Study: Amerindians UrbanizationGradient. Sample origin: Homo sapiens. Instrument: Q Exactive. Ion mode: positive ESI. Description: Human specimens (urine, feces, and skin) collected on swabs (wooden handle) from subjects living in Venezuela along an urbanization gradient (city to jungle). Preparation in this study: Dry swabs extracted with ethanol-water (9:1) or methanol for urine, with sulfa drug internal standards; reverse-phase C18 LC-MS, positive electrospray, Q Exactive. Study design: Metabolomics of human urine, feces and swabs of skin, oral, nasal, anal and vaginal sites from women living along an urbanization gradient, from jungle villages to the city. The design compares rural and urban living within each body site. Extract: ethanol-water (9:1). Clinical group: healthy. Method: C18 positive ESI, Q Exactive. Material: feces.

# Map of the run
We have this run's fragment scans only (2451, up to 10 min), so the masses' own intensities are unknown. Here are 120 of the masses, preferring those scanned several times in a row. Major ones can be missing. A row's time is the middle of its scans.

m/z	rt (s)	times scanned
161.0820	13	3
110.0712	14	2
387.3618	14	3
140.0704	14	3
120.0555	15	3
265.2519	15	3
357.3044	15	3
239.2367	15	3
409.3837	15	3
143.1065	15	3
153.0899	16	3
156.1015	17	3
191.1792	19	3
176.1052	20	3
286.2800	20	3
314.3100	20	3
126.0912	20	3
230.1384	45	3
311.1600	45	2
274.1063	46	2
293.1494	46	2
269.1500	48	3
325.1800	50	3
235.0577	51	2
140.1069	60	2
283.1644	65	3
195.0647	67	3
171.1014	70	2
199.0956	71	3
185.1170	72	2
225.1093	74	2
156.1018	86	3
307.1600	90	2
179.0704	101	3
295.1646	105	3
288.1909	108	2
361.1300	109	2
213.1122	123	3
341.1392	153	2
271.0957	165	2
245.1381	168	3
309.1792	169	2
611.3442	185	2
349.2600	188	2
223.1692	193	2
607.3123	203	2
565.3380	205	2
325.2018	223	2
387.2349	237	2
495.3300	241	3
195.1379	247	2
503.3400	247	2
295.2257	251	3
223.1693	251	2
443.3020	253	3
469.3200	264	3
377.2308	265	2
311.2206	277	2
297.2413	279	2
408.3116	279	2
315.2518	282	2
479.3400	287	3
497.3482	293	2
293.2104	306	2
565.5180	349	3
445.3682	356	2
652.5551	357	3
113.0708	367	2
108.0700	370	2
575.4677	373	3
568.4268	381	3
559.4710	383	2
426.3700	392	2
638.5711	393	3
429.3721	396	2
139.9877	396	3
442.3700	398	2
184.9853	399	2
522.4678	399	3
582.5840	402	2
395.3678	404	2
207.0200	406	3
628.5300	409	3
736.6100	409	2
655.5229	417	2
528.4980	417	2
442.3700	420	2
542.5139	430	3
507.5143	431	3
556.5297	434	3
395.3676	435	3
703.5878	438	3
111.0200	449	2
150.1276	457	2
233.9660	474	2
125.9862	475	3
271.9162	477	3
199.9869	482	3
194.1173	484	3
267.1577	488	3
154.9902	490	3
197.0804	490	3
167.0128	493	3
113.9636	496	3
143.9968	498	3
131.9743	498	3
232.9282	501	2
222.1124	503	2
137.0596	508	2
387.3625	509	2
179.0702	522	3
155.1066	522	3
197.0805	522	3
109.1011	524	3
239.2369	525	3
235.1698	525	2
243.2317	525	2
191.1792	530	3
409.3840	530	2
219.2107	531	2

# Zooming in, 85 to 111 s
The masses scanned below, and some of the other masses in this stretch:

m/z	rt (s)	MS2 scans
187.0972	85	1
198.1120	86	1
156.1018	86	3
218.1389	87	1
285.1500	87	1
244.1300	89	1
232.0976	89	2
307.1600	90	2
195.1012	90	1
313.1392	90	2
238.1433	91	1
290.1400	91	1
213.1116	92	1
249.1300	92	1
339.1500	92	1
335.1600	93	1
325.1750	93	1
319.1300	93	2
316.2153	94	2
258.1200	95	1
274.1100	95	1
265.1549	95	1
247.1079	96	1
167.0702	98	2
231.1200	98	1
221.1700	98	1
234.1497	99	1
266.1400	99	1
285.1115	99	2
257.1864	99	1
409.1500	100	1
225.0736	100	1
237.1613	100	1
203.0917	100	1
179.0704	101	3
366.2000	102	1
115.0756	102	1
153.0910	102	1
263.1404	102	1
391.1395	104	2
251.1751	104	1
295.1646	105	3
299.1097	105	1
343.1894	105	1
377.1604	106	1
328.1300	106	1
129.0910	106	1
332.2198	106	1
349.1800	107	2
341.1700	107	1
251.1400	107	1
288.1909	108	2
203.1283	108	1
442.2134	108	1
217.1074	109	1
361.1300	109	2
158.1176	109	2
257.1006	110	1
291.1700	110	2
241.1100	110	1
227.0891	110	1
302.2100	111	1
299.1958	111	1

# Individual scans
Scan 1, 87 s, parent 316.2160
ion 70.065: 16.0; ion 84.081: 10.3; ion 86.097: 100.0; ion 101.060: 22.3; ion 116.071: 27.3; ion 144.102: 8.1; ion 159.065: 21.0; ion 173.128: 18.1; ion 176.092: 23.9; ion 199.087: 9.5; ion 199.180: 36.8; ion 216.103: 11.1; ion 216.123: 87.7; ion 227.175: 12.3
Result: Low-mass fragments fit 116.071 C5H10NO2+, 86.097 C5H12N+, 84.081 C5H10N+, 70.065 C4H8N+.

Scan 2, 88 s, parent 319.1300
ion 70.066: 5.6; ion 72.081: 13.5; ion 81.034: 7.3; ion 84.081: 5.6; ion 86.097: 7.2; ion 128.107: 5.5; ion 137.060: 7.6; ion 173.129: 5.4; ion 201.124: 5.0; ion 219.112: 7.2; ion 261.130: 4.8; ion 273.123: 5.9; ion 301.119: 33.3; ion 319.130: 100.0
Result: Candidate ion formulas, none certain: C16H19N2O5+ 0.62. Top candidate: [M+H]+ of C16H18N2O5. Under C16H19N2O5+: assigned product ions: 301.119 C16H17N2O4+, 273.123 C15H17N2O3+, 219.112 C12H15N2O2+, 137.060 C8H9O2+, 128.107 C7H14NO+, 86.097 C5H12N+, 84.081 C5H10N+, 81.034 C5H5O+, 72.081 C4H10N+, 70.066 C4H8N+. Mass differences fit H2O to 301.119.

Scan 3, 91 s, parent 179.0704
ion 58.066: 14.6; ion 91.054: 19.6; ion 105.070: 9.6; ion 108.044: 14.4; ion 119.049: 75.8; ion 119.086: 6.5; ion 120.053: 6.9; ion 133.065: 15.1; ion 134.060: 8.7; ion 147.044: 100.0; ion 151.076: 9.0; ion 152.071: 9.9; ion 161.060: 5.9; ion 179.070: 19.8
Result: Tentatively Methyl 4-hydroxycinnamate, COC(=O)C=Cc1ccc(O)cc1 (C10H10O3, [M+H]+). Likely class: Cinnamic acids and derivatives.
Ranked candidates for C10H10O3 [M+H]+: Methyl 4-hydroxycinnamate, COC(=O)C=Cc1ccc(O)cc1 (62%) | methyl (2E)-3-(3-hydroxyphenyl)acrylate, COC(=O)C=Cc1cccc(O)c1 (4%) | not listed (34%)
Peak assignments: 91.054 C7H7+ (C3H4O3 lost) | 105.070 C8H9+ (C2H2O3 lost) | 119.049 C8H7O+ (C2H4O2 lost) | 133.065 C9H9O+ (CH2O2 lost) | 147.044 C9H7O2+ (CH4O lost) | 151.076 C9H11O2+ (CO lost) | 161.060 C10H9O2+ (H2O lost) | 179.070 C10H11O3+ (precursor)

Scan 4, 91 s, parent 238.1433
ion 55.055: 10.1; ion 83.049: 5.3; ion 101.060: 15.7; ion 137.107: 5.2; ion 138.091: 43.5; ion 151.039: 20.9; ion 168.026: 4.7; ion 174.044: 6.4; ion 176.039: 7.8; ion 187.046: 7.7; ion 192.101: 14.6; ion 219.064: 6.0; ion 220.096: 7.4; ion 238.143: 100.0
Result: Best ion formula, uncertain: C13H20NO3+.
Ranked candidates for C13H19NO3 [M+H]+: 7-Angelylretronecine, CC=C(C)C(=O)OC1CCN2CC=C(CO)C12 (14%) | CC=C(C)C(=O)OCC1=CCC2CCC(O)N12 (7%) | CC=C(C)C(=O)OCC1=CCN2CCC(O)C12 (4%) | not listed (75%)
Peak assignments: 55.055 C4H7+ | 83.049 C5H7O+ | 101.060 C5H9O2+ | 138.091 C8H12NO+ | 151.039 C8H7O3+ (C5H13N lost) | 192.101 C11H14NO2+ (C2H6O lost) | 238.143 C13H20NO3+ (precursor)

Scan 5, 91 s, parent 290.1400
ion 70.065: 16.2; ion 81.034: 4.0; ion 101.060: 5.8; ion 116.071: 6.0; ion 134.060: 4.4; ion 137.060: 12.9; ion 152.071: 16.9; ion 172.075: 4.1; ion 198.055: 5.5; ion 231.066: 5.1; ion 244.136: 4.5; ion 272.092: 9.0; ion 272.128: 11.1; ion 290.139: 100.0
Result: Best ion formula, uncertain: C16H20NO4+. The call may need more than this one scan.
Peak assignments: 70.065 C4H8N+ | 81.034 C5H5O+ | 101.060 C5H9O2+ | 116.071 C5H10NO2+ | 134.060 C8H8NO+ | 137.060 C8H9O2+ | 152.071 C8H10NO2+ | 172.075 C11H10NO+ | 231.066 C13H11O4+ (C3H9N lost) | 272.128 C16H18NO3+ (H2O lost) | 290.139 C16H20NO4+ (precursor)

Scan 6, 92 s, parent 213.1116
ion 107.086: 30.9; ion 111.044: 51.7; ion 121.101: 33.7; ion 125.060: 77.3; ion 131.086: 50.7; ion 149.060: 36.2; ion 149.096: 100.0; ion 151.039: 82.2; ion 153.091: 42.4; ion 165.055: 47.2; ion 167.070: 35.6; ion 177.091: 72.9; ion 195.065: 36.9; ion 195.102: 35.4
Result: The ion is C11H17O4+.
Peak assignments: 107.086 C8H11+ | 111.044 C6H7O2+ | 125.060 C7H9O2+ (C4H8O2 lost) | 131.086 C10H11+ | 149.060 C9H9O2+ | 149.096 C10H13O+ (CH2O2 + H2O lost) | 151.039 C8H7O3+ | 153.091 C9H13O2+ (C2H4O2 lost) | 165.055 C9H9O3+ | 167.070 C9H11O3+ (C2H6O lost) | 177.091 C11H13O2+ (2 H2O lost) | 195.102 C11H15O3+ (H2O lost)

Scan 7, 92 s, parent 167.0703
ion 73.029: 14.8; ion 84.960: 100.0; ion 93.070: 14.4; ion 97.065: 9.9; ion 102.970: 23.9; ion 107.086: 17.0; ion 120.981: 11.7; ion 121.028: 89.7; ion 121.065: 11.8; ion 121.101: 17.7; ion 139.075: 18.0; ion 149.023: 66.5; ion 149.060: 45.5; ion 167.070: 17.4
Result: Likely formula C9H10O3 ([M+H]+, ion C9H11O3+).

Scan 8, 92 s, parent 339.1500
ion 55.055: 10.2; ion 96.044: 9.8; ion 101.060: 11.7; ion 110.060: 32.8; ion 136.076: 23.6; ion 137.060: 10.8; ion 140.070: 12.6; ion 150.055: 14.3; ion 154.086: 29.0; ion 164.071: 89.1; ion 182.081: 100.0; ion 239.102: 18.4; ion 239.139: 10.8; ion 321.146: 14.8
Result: Low-mass fragments fit 55.055 C4H7+.

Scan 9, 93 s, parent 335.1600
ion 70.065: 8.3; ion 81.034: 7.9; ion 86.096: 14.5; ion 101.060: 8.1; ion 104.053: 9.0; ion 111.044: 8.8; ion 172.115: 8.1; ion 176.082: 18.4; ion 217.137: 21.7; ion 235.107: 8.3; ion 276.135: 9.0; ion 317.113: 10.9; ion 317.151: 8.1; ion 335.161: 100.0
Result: Mass differences fit H2O to 317.151. Low-mass fragments fit 86.096 C5H12N+, 70.065 C4H8N+.

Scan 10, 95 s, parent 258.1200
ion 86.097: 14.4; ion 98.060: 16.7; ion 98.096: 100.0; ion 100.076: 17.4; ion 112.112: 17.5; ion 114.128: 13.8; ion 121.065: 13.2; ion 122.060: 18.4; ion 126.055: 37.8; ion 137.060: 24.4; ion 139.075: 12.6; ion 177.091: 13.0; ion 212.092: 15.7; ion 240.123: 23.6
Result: Low-mass fragments fit 112.112 C7H14N+, 98.096 C6H12N+, 86.097 C5H12N+.

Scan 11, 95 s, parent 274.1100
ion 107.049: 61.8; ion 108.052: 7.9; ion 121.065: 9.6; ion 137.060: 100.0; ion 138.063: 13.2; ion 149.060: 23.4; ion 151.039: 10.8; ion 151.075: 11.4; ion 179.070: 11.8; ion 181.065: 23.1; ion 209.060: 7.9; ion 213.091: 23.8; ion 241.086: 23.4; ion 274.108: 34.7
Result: Best ion formula, uncertain: C12H20NO4S+.
Peak assignments: 107.049 C7H7O+ | 121.065 C8H9O+ | 137.060 C8H9O2+ | 149.060 C9H9O2+ | 151.039 C8H7O3+ | 151.075 C9H11O2+ | 179.070 C10H11O3+ | 274.108 C12H20NO4S+ (precursor)

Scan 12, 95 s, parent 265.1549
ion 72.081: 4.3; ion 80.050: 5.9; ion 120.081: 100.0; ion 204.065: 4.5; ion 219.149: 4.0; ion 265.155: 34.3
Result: Tentative: Phenylalanylvaline (C14H20N2O3, [M+H]+), CC(C)C(NC(=O)C(N)Cc1ccccc1)C(=O)O, or a close isomer.
Peak assignments: 72.081 C4H10N+ | 120.081 C8H10N+ | 219.149 C13H19N2O+ (CH2O2 lost) | 265.155 C14H21N2O3+ (precursor)

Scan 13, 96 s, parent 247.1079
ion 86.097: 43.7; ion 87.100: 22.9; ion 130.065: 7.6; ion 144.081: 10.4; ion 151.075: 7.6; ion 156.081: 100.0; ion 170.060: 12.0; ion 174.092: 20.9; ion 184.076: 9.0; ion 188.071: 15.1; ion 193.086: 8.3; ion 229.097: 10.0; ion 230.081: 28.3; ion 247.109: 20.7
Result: Likely formula C13H14N2O3 ([M+H]+, ion C13H15N2O3+).
Ranked candidates for C13H14N2O3 [M+H]+: O=C(O)C1Cc2c([nH]c3ccccc23)C(CO)N1 (21%) | not listed (79%)
Peak assignments: 130.065 C9H8N+ | 144.081 C10H10N+ | 151.075 C9H11O2+ (C4H4N2O lost) | 156.081 C11H10N+ (C2H5NO3 lost) | 170.060 C11H8NO+ (C2H7NO2 lost) | 174.092 C11H12NO+ (C2H3NO2 lost) | 184.076 C12H10NO+ (CH5NO2 lost) | 188.071 C11H10NO2+ (C2H5NO lost) | 193.086 C11H13O3+ (C2H2N2 lost) | 229.097 C13H13N2O2+ (H2O lost) | 230.081 C13H12NO3+ (NH3 lost) | 247.109 C13H15N2O3+ (precursor)

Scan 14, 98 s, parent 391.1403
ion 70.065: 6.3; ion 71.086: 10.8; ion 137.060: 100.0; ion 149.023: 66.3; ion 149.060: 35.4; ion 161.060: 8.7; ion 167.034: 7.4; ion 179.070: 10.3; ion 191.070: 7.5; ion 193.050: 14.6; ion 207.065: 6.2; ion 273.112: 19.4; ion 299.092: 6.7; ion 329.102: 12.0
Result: Reads as calcium adduct ion (CaC14H27N2O8+).

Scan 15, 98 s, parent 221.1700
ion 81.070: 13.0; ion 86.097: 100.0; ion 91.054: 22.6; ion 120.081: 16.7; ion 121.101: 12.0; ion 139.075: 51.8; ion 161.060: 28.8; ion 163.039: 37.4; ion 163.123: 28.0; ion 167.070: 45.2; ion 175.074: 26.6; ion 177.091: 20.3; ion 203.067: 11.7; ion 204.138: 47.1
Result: Low-mass fragments fit 86.097 C5H12N+.

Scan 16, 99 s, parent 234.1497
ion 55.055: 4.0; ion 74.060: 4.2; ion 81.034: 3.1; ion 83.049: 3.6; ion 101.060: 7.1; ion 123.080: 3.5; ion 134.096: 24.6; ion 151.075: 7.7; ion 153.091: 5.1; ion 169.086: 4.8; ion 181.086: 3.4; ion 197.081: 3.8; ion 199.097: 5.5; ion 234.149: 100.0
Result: Best ion formula, uncertain: C14H20NO2+.
Peak assignments: 55.055 C4H7+ | 74.060 C3H8NO+ | 81.034 C5H5O+ | 83.049 C5H7O+ | 101.060 C5H9O2+ | 123.080 C8H11O+ | 134.096 C9H12N+ | 151.075 C9H11O2+ (C5H9N lost) | 153.091 C9H13O2+ (C5H7N lost) | 234.149 C14H20NO2+ (precursor)

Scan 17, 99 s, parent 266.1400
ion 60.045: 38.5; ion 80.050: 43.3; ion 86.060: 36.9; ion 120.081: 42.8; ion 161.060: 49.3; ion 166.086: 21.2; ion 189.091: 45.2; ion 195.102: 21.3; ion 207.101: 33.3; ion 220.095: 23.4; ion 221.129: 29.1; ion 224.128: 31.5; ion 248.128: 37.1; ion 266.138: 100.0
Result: Best ion formula, uncertain: C14H20NO4+. The call may need more than this one scan.
Peak assignments: 60.045 C2H6NO+ | 80.050 C5H6N+ | 86.060 C4H8NO+ | 120.081 C8H10N+ | 161.060 C10H9O2+ | 166.086 C9H12NO2+ | 189.091 C12H13O2+ (C2H7NO2 lost) | 195.102 C11H15O3+ (C3H5NO lost) | 207.101 C12H15O3+ (C2H5NO lost) | 224.128 C12H18NO3+ (C2H2O lost) | 248.128 C14H18NO3+ (H2O lost) | 266.138 C14H20NO4+ (precursor)

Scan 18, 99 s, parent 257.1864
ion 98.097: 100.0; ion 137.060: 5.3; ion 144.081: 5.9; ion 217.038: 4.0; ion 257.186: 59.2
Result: Likely formula C13H24N2O3 ([M+H]+, ion C13H25N2O3+).
Peak assignments: 98.097 C6H12N+ | 137.060 C8H9O2+ | 144.081 C10H10N+ | 257.186 C13H25N2O3+ (precursor)

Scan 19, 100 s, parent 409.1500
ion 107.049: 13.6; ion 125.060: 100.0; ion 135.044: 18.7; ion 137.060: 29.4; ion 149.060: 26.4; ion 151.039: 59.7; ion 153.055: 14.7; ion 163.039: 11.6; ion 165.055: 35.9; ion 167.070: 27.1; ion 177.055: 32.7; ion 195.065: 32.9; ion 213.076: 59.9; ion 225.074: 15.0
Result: Candidate ion formulas, none certain: C21H21N4O5+ 0.18.

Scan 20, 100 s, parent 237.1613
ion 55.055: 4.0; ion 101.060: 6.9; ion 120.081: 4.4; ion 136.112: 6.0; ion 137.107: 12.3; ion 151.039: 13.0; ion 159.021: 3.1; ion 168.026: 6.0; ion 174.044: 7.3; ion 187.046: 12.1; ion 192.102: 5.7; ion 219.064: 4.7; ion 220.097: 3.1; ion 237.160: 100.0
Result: Best ion formula, uncertain: C13H21N2O2+. This scan alone may not settle the call.

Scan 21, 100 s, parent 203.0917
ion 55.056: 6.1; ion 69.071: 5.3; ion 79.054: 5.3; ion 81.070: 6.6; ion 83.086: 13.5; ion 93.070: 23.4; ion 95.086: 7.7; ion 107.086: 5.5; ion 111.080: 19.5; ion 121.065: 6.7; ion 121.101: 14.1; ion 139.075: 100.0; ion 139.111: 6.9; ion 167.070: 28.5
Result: Likely formula C9H14O5 ([M+H]+, ion C9H15O5+).
Peak assignments: 69.071 C5H9+ | 79.054 C6H7+ | 81.070 C6H9+ | 83.086 C6H11+ | 93.070 C7H9+ | 95.086 C7H11+ | 107.086 C8H11+ (CH4O5 lost) | 111.080 C7H11O+ (C2H4O4 lost) | 121.065 C8H9O+ | 139.075 C8H11O2+ (CH2O2 + H2O lost) | 167.070 C9H11O3+ (2 H2O lost)

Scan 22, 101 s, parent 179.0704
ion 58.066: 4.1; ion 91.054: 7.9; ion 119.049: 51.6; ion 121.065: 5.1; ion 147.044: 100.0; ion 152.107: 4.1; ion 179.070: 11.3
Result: The ion is C10H11O3+.
Peak assignments: 91.054 C7H7+ (C3H4O3 lost) | 119.049 C8H7O+ (C2H4O2 lost) | 121.065 C8H9O+ (C2H2O2 lost) | 147.044 C9H7O2+ (CH4O lost) | 179.070 C10H11O3+ (precursor)

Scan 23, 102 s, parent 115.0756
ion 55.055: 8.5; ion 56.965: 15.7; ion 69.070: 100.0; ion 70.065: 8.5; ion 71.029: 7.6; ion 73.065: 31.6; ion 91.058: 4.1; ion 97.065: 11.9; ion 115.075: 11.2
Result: Likely formula C6H10O2 ([M+H]+, ion C6H11O2+).
Ranked candidates for C6H10O2 [M+H]+: Caprolactone, O=C1CCCCCO1 (26%) | 5-Hexanolide, CC1CCCC(=O)O1 (5%) | Gamma-Caprolactone, CCC1CCC(=O)O1 (4%) | not listed (65%)
Peak assignments: 55.055 C4H7+ (C2H4O2 lost) | 69.070 C5H9+ (CH2O2 lost) | 73.065 C4H9O+ (C2H2O lost) | 97.065 C6H9O+ (H2O lost) | 115.075 C6H11O2+ (precursor)

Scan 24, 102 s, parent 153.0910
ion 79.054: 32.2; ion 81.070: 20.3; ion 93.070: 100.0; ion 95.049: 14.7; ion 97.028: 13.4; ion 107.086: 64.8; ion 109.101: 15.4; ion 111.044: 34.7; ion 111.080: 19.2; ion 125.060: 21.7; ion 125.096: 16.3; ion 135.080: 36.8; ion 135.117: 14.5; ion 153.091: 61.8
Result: The ion is C9H13O2+.
Peak assignments: 79.054 C6H7+ (C3H6O2 lost) | 81.070 C6H9+ (C3H4O2 lost) | 93.070 C7H9+ (C2H4O2 lost) | 95.049 C6H7O+ (C3H6O lost) | 97.028 C5H5O2+ (C4H8 lost) | 107.086 C8H11+ (CH2O2 lost) | 109.101 C8H13+ (CO2 lost) | 111.044 C6H7O2+ (C3H6 lost) | 111.080 C7H11O+ (C2H2O lost) | 125.060 C7H9O2+ (C2H4 lost) | 125.096 C8H13O+ (CO lost) | 135.080 C9H11O+ (H2O lost) | 153.091 C9H13O2+ (precursor)

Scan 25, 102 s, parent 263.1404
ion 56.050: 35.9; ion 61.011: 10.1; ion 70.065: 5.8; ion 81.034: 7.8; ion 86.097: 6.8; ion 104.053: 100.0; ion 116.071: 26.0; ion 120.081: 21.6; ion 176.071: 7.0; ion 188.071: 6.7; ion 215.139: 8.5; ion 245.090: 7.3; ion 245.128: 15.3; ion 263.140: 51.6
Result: Tentative: Met-Leu (C11H22N2O3S, [M+H]+), CSCCC(N)C(=O)NC(CC(C)C)C(=O)O, or a close isomer.
Peak assignments: 56.050 C3H6N+ | 61.011 C2H5S+ | 70.065 C4H8N+ | 86.097 C5H12N+ | 104.053 C4H10NS+ | 116.071 C5H10NO2+ | 120.081 C8H10N+ | 215.139 C10H19N2O3+ (CH4S lost) | 263.140 C11H23N2O3S+ (precursor)

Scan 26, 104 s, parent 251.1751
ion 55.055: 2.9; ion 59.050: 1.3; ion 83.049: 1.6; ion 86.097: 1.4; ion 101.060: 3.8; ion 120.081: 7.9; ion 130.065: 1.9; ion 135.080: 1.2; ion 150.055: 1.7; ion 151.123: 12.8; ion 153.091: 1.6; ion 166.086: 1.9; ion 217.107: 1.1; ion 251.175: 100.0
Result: Likely formula C14H22N2O2 ([M+H]+, ion C14H23N2O2+).
Peak assignments: 55.055 C4H7+ | 59.050 C3H7O+ | 83.049 C5H7O+ | 86.097 C5H12N+ | 101.060 C5H9O2+ | 120.081 C8H10N+ | 130.065 C9H8N+ | 135.080 C9H11O+ | 150.055 C8H8NO2+ | 151.123 C9H15N2+ | 153.091 C9H13O2+ (C5H10N2 lost) | 166.086 C9H12NO2+ (C5H11N lost) | 251.175 C14H23N2O2+ (precursor)

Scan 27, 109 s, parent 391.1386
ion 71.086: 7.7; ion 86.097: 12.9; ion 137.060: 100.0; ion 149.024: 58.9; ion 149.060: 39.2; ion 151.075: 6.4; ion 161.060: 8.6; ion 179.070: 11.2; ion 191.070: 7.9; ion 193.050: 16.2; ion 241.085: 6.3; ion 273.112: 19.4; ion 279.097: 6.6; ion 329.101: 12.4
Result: Reads as calcium adduct ion (CaC14H27N2O8+).

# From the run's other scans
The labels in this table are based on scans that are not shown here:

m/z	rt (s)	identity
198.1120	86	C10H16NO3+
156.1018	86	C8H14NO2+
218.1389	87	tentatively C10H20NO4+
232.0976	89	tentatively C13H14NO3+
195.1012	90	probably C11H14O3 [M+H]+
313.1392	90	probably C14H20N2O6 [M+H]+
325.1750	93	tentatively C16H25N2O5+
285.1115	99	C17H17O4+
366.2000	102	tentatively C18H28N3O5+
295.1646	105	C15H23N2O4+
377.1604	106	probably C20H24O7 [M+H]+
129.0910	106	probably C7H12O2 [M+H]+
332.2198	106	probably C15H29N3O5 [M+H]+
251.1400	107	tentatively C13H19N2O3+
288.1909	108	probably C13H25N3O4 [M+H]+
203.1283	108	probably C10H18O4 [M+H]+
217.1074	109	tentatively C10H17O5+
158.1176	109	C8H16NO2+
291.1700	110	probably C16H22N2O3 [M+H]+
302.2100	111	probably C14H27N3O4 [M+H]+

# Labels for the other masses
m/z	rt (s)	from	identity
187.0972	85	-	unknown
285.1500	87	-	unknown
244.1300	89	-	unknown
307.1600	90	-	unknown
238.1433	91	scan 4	tentatively C13H20NO3+
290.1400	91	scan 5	tentatively C16H20NO4+
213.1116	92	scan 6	C11H17O4+
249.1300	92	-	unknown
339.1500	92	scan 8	unknown
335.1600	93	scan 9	unknown
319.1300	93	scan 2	unknown
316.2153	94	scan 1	unknown
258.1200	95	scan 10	unknown
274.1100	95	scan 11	tentatively C12H20NO4S+
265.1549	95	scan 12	tentatively Phenylalanylvaline or an isomer, C14H20N2O3 [M+H]+
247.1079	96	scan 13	probably C13H14N2O3 [M+H]+
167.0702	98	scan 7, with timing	probably [M+H-2H2O]+ of the molecule that gives 203.0917 (C9H14O5)
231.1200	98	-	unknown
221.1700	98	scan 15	unknown
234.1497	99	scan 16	tentatively C14H20NO2+
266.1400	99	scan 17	tentatively C14H20NO4+
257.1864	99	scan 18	probably C13H24N2O3 [M+H]+
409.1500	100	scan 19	unknown
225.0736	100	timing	probably [M+Na]+ of the molecule that gives 203.0917 (C9H14O5)
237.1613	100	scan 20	tentatively C13H21N2O2+
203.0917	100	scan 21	probably C9H14O5 [M+H]+
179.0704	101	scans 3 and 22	tentatively Methyl 4-hydroxycinnamate, C10H10O3 [M+H]+
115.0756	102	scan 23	probably C6H10O2 [M+H]+
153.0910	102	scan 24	C9H13O2+
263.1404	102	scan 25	tentatively Met-Leu or an isomer, C11H22N2O3S [M+H]+
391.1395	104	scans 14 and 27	probably a calcium adduct ion
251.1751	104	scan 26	probably C14H22N2O2 [M+H]+
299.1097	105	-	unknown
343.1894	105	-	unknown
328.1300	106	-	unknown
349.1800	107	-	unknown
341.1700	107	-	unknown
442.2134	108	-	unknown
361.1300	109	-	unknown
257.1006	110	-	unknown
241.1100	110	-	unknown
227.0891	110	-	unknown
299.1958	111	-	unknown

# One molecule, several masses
- At 100 s, 3 masses probably come from one molecule, C9H14O5: 203.0917 [M+H]+, 225.0736 [M+Na]+ and 167.0702 [M+H-2H2O]+.